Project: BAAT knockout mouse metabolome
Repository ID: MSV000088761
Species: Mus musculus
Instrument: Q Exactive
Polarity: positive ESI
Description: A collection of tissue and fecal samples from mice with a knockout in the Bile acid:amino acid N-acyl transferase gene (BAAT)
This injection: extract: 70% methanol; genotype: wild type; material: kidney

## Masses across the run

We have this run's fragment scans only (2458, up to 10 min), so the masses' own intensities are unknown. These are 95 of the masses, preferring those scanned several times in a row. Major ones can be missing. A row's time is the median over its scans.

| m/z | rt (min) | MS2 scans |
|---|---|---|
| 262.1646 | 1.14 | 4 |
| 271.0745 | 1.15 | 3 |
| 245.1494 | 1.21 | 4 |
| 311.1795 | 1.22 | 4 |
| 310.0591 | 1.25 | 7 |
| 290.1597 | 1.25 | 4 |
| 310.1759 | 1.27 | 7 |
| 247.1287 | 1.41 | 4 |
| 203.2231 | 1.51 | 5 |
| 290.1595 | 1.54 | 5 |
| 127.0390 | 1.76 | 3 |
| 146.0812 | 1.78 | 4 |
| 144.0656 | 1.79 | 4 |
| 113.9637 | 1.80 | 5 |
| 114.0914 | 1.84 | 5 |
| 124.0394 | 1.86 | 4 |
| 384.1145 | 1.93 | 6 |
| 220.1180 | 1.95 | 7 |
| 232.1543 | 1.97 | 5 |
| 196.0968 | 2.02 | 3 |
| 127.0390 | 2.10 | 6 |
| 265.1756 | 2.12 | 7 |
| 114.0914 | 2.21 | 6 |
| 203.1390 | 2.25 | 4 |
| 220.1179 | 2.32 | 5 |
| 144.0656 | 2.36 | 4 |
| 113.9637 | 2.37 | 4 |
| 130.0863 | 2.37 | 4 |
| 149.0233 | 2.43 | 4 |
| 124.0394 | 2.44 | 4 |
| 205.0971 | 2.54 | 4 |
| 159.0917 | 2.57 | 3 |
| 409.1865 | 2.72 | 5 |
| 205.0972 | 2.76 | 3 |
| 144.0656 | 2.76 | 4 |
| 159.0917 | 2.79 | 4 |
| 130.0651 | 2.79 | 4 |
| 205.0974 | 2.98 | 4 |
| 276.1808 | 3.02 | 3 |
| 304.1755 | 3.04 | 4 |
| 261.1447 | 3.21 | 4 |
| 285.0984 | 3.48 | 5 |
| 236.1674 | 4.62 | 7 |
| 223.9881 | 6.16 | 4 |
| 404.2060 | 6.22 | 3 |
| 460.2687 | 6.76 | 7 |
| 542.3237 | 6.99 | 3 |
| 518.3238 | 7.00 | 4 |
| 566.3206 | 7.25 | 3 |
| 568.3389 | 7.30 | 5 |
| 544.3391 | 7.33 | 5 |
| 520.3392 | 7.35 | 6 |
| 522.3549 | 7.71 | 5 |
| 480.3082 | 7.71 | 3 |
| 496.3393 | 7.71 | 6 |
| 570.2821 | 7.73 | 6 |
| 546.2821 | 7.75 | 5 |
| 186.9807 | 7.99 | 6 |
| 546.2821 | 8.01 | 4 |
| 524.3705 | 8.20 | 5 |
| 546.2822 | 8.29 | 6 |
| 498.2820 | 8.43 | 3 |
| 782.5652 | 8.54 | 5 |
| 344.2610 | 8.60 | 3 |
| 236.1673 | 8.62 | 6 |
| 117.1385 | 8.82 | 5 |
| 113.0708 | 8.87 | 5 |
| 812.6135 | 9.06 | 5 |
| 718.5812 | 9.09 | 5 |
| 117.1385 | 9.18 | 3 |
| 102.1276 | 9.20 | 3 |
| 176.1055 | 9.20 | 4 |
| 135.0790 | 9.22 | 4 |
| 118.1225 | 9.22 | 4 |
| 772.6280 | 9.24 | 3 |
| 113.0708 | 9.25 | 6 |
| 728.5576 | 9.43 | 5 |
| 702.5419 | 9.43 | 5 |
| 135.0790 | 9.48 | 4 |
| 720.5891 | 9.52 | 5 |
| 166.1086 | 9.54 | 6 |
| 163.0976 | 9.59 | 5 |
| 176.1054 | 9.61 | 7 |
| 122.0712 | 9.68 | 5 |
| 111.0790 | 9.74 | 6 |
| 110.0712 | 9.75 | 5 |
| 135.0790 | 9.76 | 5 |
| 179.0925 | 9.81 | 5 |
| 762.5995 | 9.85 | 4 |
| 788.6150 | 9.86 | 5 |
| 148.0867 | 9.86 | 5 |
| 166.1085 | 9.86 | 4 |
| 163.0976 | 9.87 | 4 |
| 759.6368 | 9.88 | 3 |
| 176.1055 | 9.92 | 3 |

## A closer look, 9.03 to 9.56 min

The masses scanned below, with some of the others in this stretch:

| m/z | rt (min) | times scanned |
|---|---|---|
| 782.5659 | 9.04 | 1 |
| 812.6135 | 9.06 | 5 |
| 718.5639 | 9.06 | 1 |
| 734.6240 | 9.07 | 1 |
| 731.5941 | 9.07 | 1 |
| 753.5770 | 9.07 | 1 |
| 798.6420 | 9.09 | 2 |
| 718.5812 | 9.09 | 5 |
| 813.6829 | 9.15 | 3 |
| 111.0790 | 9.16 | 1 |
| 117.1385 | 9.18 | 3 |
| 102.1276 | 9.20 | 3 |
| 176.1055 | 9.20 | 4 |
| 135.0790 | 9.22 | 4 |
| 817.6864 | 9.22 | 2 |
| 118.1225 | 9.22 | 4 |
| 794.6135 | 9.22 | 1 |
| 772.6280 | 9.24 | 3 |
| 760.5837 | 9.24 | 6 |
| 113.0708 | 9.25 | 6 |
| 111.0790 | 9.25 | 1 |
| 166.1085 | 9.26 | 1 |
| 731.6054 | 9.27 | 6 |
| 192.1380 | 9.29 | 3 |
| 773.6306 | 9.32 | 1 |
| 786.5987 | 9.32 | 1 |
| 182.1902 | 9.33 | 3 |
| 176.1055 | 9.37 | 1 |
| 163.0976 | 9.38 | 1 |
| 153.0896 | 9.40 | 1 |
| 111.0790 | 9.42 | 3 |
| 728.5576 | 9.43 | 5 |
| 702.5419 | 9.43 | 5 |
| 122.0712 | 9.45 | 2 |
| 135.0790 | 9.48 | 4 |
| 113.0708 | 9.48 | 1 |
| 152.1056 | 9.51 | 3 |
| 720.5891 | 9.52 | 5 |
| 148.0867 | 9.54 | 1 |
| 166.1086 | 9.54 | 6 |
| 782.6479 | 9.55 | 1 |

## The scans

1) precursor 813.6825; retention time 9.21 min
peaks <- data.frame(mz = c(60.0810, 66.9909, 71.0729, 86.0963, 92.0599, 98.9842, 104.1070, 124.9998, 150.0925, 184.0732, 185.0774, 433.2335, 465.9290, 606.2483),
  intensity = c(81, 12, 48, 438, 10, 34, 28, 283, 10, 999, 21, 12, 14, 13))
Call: Level 3: SM 42:2;O2 | C47H93N2O6P | [M+H]+.
Assigned peaks:
  184.0732 C5H15NO4P+
  124.9998 C2H6O4P+
  86.0963 C5H12N+
  60.0810 C3H10N+

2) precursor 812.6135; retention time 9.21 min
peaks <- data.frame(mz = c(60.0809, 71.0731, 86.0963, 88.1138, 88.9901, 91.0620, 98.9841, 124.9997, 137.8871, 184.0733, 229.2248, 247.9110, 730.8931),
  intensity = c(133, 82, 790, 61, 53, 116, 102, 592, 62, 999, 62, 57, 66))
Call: Fragments are those of a phosphatidylcholine. Mass fits PC 38:3, C46H86NO8P, as [M+H]+.
Assigned peaks:
  184.0733 C5H15NO4P+
  124.9997 C2H6O4P+
  98.9841 H4O4P+
  86.0963 C5H12N+
  60.0809 C3H10N+

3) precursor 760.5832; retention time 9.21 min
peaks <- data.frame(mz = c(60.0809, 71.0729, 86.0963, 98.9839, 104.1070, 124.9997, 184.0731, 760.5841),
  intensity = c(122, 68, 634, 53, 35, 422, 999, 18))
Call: [M+H]+ of PC 34:1, C42H82NO8P (rule-based lipid annotation).
Assigned peaks:
  760.5841 C42H83NO8P+ precursor
  184.0731 C5H15NO4P+
  124.9997 C2H6O4P+
  98.9839 H4O4P+
  86.0963 C5H12N+
  60.0809 C3H10N+

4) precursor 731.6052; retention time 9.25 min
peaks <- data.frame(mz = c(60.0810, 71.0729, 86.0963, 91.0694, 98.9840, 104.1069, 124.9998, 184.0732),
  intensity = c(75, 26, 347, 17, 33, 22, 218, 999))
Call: Fragments are those of a sphingomyelin. Mass fits SM 36:1;O2, C41H83N2O6P, as [M+H]+. Only the total of carbons and double bonds is known.
Assigned peaks:
  184.0732 C5H15NO4P+
  124.9998 C2H6O4P+
  86.0963 C5H12N+
  60.0810 C3H10N+

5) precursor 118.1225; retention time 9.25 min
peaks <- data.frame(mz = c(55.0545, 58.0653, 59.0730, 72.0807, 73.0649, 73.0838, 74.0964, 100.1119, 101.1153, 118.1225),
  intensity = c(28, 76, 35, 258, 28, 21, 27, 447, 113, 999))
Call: Likely formula C6H15NO ([M+H]+, ion C6H16NO+). (p = 0.99).
Assigned peaks:
  118.1225 C6H16NO+ precursor
  100.1119 C6H14N+ loss of H2O
  74.0964 C4H12N+ loss of C2H4O
  73.0649 C4H9O+ loss of C2H7N
  72.0807 C4H10N+ loss of C2H6O
  58.0653 C3H8N+ loss of C3H8O
  55.0545 C4H7+
Candidates for C6H15NO [M+H]+, with the chance of each:
  N,N-Diethylethanolamine, CCN(CC)CCO: 0.38
  3-(ethylamino)butan-2-ol, CCNC(C)C(C)O: 0.07
  not listed: 0.55

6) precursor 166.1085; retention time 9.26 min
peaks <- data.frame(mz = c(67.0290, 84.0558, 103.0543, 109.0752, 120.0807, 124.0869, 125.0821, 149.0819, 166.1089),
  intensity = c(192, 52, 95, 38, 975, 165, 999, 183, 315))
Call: Ion formula C7H12N5+; adduct and structure open. (p = 1.00).
Assigned peaks:
  166.1089 C7H12N5+ precursor
  149.0819 C7H9N4+ loss of NH3
  125.0821 C5H9N4+ loss of C2H3N
  124.0869 C6H10N3+ loss of CH2N2
  84.0558 C3H6N3+ loss of C4H6N2
  67.0290 C3H3N2+ loss of C4H9N3

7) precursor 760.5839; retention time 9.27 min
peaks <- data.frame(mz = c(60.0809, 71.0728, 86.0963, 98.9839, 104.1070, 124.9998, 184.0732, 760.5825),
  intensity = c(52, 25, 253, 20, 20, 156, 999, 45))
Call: Lipid: PC 34:1 (C42H82NO8P, [M+H]+).
Assigned peaks:
  760.5825 C42H83NO8P+ precursor
  184.0732 C5H15NO4P+
  124.9998 C2H6O4P+
  86.0963 C5H12N+
  60.0809 C3H10N+

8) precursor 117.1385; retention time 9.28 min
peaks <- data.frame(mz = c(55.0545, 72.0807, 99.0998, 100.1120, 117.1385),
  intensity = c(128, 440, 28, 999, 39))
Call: Likely formula C6H16N2 ([M+H]+, ion C6H17N2+). (p = 0.99). Likely class: Organonitrogen compounds.
Assigned peaks:
  117.1385 C6H17N2+ precursor
  100.1120 C6H14N+ loss of NH3
  72.0807 C4H10N+ loss of C2H7N
  55.0545 C4H7+

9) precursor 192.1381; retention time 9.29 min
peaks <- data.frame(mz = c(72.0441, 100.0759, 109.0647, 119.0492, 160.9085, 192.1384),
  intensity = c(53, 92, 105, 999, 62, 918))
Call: Ion formula C12H18NO+; adduct and structure open. (p = 1.00). Likely class: Benzene and substituted derivatives.
Assigned peaks:
  192.1384 C12H18NO+ precursor
  119.0492 C8H7O+ loss of C4H11N
  109.0647 C7H9O+ loss of C5H9N
  100.0759 C5H10NO+ loss of C7H8
  72.0441 C3H6NO+

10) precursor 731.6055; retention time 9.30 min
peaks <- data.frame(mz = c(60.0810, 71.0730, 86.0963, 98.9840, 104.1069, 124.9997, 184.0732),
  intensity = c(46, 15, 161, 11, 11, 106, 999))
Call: [M+H]+ of SM 36:1;O2, C41H83N2O6P (rule-based lipid annotation).
Assigned peaks:
  184.0732 C5H15NO4P+
  124.9997 C2H6O4P+
  86.0963 C5H12N+
  60.0810 C3H10N+

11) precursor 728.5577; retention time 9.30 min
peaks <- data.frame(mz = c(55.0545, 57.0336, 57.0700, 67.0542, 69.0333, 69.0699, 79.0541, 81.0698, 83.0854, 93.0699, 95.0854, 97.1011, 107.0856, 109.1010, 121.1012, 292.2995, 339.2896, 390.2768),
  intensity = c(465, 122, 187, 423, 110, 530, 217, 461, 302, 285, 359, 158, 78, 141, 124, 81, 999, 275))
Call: Ion formula C41H79NO7P+; adduct and structure open. (p = 1.00). Likely class: Glycerophospholipids.
Assigned peaks:
  390.2768 C20H41NO4P+
  339.2896 C21H39O3+
  292.2995 C20H38N+
  121.1012 C9H13+
  109.1010 C8H13+
  107.0856 C8H11+
  97.1011 C7H13+
  95.0854 C7H11+
  93.0699 C7H9+
  83.0854 C6H11+
  81.0698 C6H9+
  79.0541 C6H7+
  69.0699 C5H9+
  69.0333 C4H5O+
  67.0542 C5H7+
  57.0700 C4H9+
  57.0336 C3H5O+
  55.0545 C4H7+

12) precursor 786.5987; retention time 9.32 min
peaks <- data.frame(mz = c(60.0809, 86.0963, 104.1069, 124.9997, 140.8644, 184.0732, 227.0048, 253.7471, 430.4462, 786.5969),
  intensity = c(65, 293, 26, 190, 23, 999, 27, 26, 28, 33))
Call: Lipid: PC 36:2 (C44H84NO8P, [M+H]+).
Assigned peaks:
  786.5969 C44H85NO8P+ precursor
  184.0732 C5H15NO4P+
  124.9997 C2H6O4P+
  86.0963 C5H12N+
  60.0809 C3H10N+

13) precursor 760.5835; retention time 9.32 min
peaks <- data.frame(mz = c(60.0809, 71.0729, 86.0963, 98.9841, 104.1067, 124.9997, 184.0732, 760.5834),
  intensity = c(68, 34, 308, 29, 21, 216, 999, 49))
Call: Lipid: PC 34:1 (C42H82NO8P, [M+H]+).
Assigned peaks:
  760.5834 C42H83NO8P+ precursor
  184.0732 C5H15NO4P+
  124.9997 C2H6O4P+
  86.0963 C5H12N+
  60.0809 C3H10N+

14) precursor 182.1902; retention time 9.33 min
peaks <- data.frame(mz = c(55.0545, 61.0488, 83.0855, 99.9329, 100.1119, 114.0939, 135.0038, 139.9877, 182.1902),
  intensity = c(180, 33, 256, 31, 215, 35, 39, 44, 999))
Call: Ion formula C12H24N+; adduct and structure open. (p = 1.00). Likely class: Organonitrogen compounds.
Assigned peaks:
  182.1902 C12H24N+ precursor
  100.1119 C6H14N+ loss of C6H10
  83.0855 C6H11+ loss of C6H13N
  55.0545 C4H7+

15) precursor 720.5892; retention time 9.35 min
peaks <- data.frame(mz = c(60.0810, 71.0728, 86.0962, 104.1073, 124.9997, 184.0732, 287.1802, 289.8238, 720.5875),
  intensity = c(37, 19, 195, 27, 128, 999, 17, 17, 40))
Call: [M+H]+ of PC O-32:0, C40H82NO7P (rule-based lipid annotation).
Assigned peaks:
  720.5875 C40H83NO7P+ precursor
  184.0732 C5H15NO4P+
  124.9997 C2H6O4P+
  86.0962 C5H12N+

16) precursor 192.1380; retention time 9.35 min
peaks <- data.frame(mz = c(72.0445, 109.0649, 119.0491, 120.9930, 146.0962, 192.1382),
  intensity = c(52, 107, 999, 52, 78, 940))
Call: Ion formula C12H18NO+; adduct and structure open. (p = 1.00). Likely class: Benzene and substituted derivatives.
Assigned peaks:
  192.1382 C12H18NO+ precursor
  146.0962 C10H12N+ loss of C2H6O
  119.0491 C8H7O+ loss of C4H11N
  109.0649 C7H9O+ loss of C5H9N
  72.0445 C3H6NO+

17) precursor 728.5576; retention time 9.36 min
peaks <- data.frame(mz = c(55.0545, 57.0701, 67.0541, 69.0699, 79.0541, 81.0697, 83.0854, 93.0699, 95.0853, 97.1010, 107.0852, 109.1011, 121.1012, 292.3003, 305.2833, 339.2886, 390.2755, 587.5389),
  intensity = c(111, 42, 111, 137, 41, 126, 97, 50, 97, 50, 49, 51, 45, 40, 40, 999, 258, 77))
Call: Likely formula C41H78NO7P ([M+H]+, ion C41H79NO7P+). (p = 0.98). Likely class: Glycerophospholipids.
Assigned peaks:
  587.5389 C39H71O3+
  390.2755 C20H41NO4P+
  339.2886 C21H39O3+
  305.2833 C21H37O+
  121.1012 C9H13+
  109.1011 C8H13+
  107.0852 C8H11+
  97.1010 C7H13+
  95.0853 C7H11+
  93.0699 C7H9+
  83.0854 C6H11+
  81.0697 C6H9+
  79.0541 C6H7+
  69.0699 C5H9+
  67.0541 C5H7+
  57.0701 C4H9+
  55.0545 C4H7+

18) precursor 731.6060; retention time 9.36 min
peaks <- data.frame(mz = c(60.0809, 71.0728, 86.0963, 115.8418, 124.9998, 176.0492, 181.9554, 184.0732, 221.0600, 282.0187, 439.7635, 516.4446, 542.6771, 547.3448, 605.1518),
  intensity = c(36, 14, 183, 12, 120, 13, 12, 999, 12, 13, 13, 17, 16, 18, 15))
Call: Fragments are those of a sphingomyelin. Mass fits SM 36:1;O2, C41H83N2O6P, as [M+H]+.
Assigned peaks:
  184.0732 C5H15NO4P+
  124.9998 C2H6O4P+
  86.0963 C5H12N+

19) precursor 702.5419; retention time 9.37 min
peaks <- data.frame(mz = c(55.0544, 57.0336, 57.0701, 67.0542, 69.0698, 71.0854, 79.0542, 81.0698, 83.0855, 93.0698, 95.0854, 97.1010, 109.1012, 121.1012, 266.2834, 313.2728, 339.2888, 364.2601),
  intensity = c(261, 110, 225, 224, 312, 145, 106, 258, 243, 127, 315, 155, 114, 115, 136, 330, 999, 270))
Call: Lipid PE O-34:2 (C39H76NO7P, [M+H]+); chains and positions are not fixed. (p = 0.92).
Assigned peaks:
  364.2601 C18H39NO4P+
  339.2888 C21H39O3+
  313.2728 C19H37O3+
  266.2834 C18H36N+
  121.1012 C9H13+
  109.1012 C8H13+
  97.1010 C7H13+
  95.0854 C7H11+
  93.0698 C7H9+
  83.0855 C6H11+
  81.0698 C6H9+
  79.0542 C6H7+
  71.0854 C5H11+
  69.0698 C5H9+
  67.0542 C5H7+
  57.0701 C4H9+
  57.0336 C3H5O+
  55.0544 C4H7+

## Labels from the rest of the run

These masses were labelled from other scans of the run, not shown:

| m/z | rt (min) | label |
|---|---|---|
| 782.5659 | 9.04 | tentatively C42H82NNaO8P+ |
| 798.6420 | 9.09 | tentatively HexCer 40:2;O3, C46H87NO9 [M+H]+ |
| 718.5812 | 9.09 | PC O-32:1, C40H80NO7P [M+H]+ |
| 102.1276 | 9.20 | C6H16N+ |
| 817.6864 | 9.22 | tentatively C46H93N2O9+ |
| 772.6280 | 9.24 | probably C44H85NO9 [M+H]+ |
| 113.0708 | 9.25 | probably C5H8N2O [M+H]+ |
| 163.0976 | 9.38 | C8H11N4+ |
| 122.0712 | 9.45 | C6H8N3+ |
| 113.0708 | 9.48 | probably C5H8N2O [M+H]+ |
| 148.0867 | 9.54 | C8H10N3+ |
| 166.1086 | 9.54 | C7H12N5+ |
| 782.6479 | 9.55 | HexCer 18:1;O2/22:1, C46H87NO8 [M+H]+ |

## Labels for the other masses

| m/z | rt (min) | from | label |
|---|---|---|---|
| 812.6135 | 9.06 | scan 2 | PC 38:3, C46H86NO8P [M+H]+ |
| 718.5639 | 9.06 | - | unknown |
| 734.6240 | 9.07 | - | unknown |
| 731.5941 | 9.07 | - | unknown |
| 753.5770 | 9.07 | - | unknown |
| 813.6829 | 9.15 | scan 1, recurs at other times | SM 42:2;O2, C47H93N2O6P [M+H]+ (perhaps background, or a peak's tail) |
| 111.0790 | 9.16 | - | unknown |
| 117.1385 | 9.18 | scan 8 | probably C6H16N2 [M+H]+ |
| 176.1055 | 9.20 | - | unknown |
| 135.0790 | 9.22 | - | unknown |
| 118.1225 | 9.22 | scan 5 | probably C6H15NO [M+H]+ |
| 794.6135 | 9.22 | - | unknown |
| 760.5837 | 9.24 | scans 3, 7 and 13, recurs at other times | PC 34:1, C42H82NO8P [M+H]+ (perhaps background, or a peak's tail) |
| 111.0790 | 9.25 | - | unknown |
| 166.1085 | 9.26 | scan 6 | C7H12N5+ |
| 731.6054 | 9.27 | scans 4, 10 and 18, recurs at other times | SM 36:1;O2, C41H83N2O6P [M+H]+ (perhaps background, or a peak's tail) |
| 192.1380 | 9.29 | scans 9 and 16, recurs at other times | C12H18NO+ (perhaps background, or a peak's tail) |
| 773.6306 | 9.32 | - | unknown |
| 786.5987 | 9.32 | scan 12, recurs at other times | PC 36:2, C44H84NO8P [M+H]+ (perhaps background, or a peak's tail) |
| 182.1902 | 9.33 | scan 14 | C12H24N+ |
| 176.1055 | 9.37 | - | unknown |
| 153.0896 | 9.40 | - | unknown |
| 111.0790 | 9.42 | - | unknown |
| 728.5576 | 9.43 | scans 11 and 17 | probably C41H78NO7P [M+H]+ |
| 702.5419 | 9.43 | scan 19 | PE O-34:2, C39H76NO7P [M+H]+ |
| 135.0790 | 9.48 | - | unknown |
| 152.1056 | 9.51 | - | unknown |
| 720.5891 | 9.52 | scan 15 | PC O-32:0, C40H82NO7P [M+H]+ |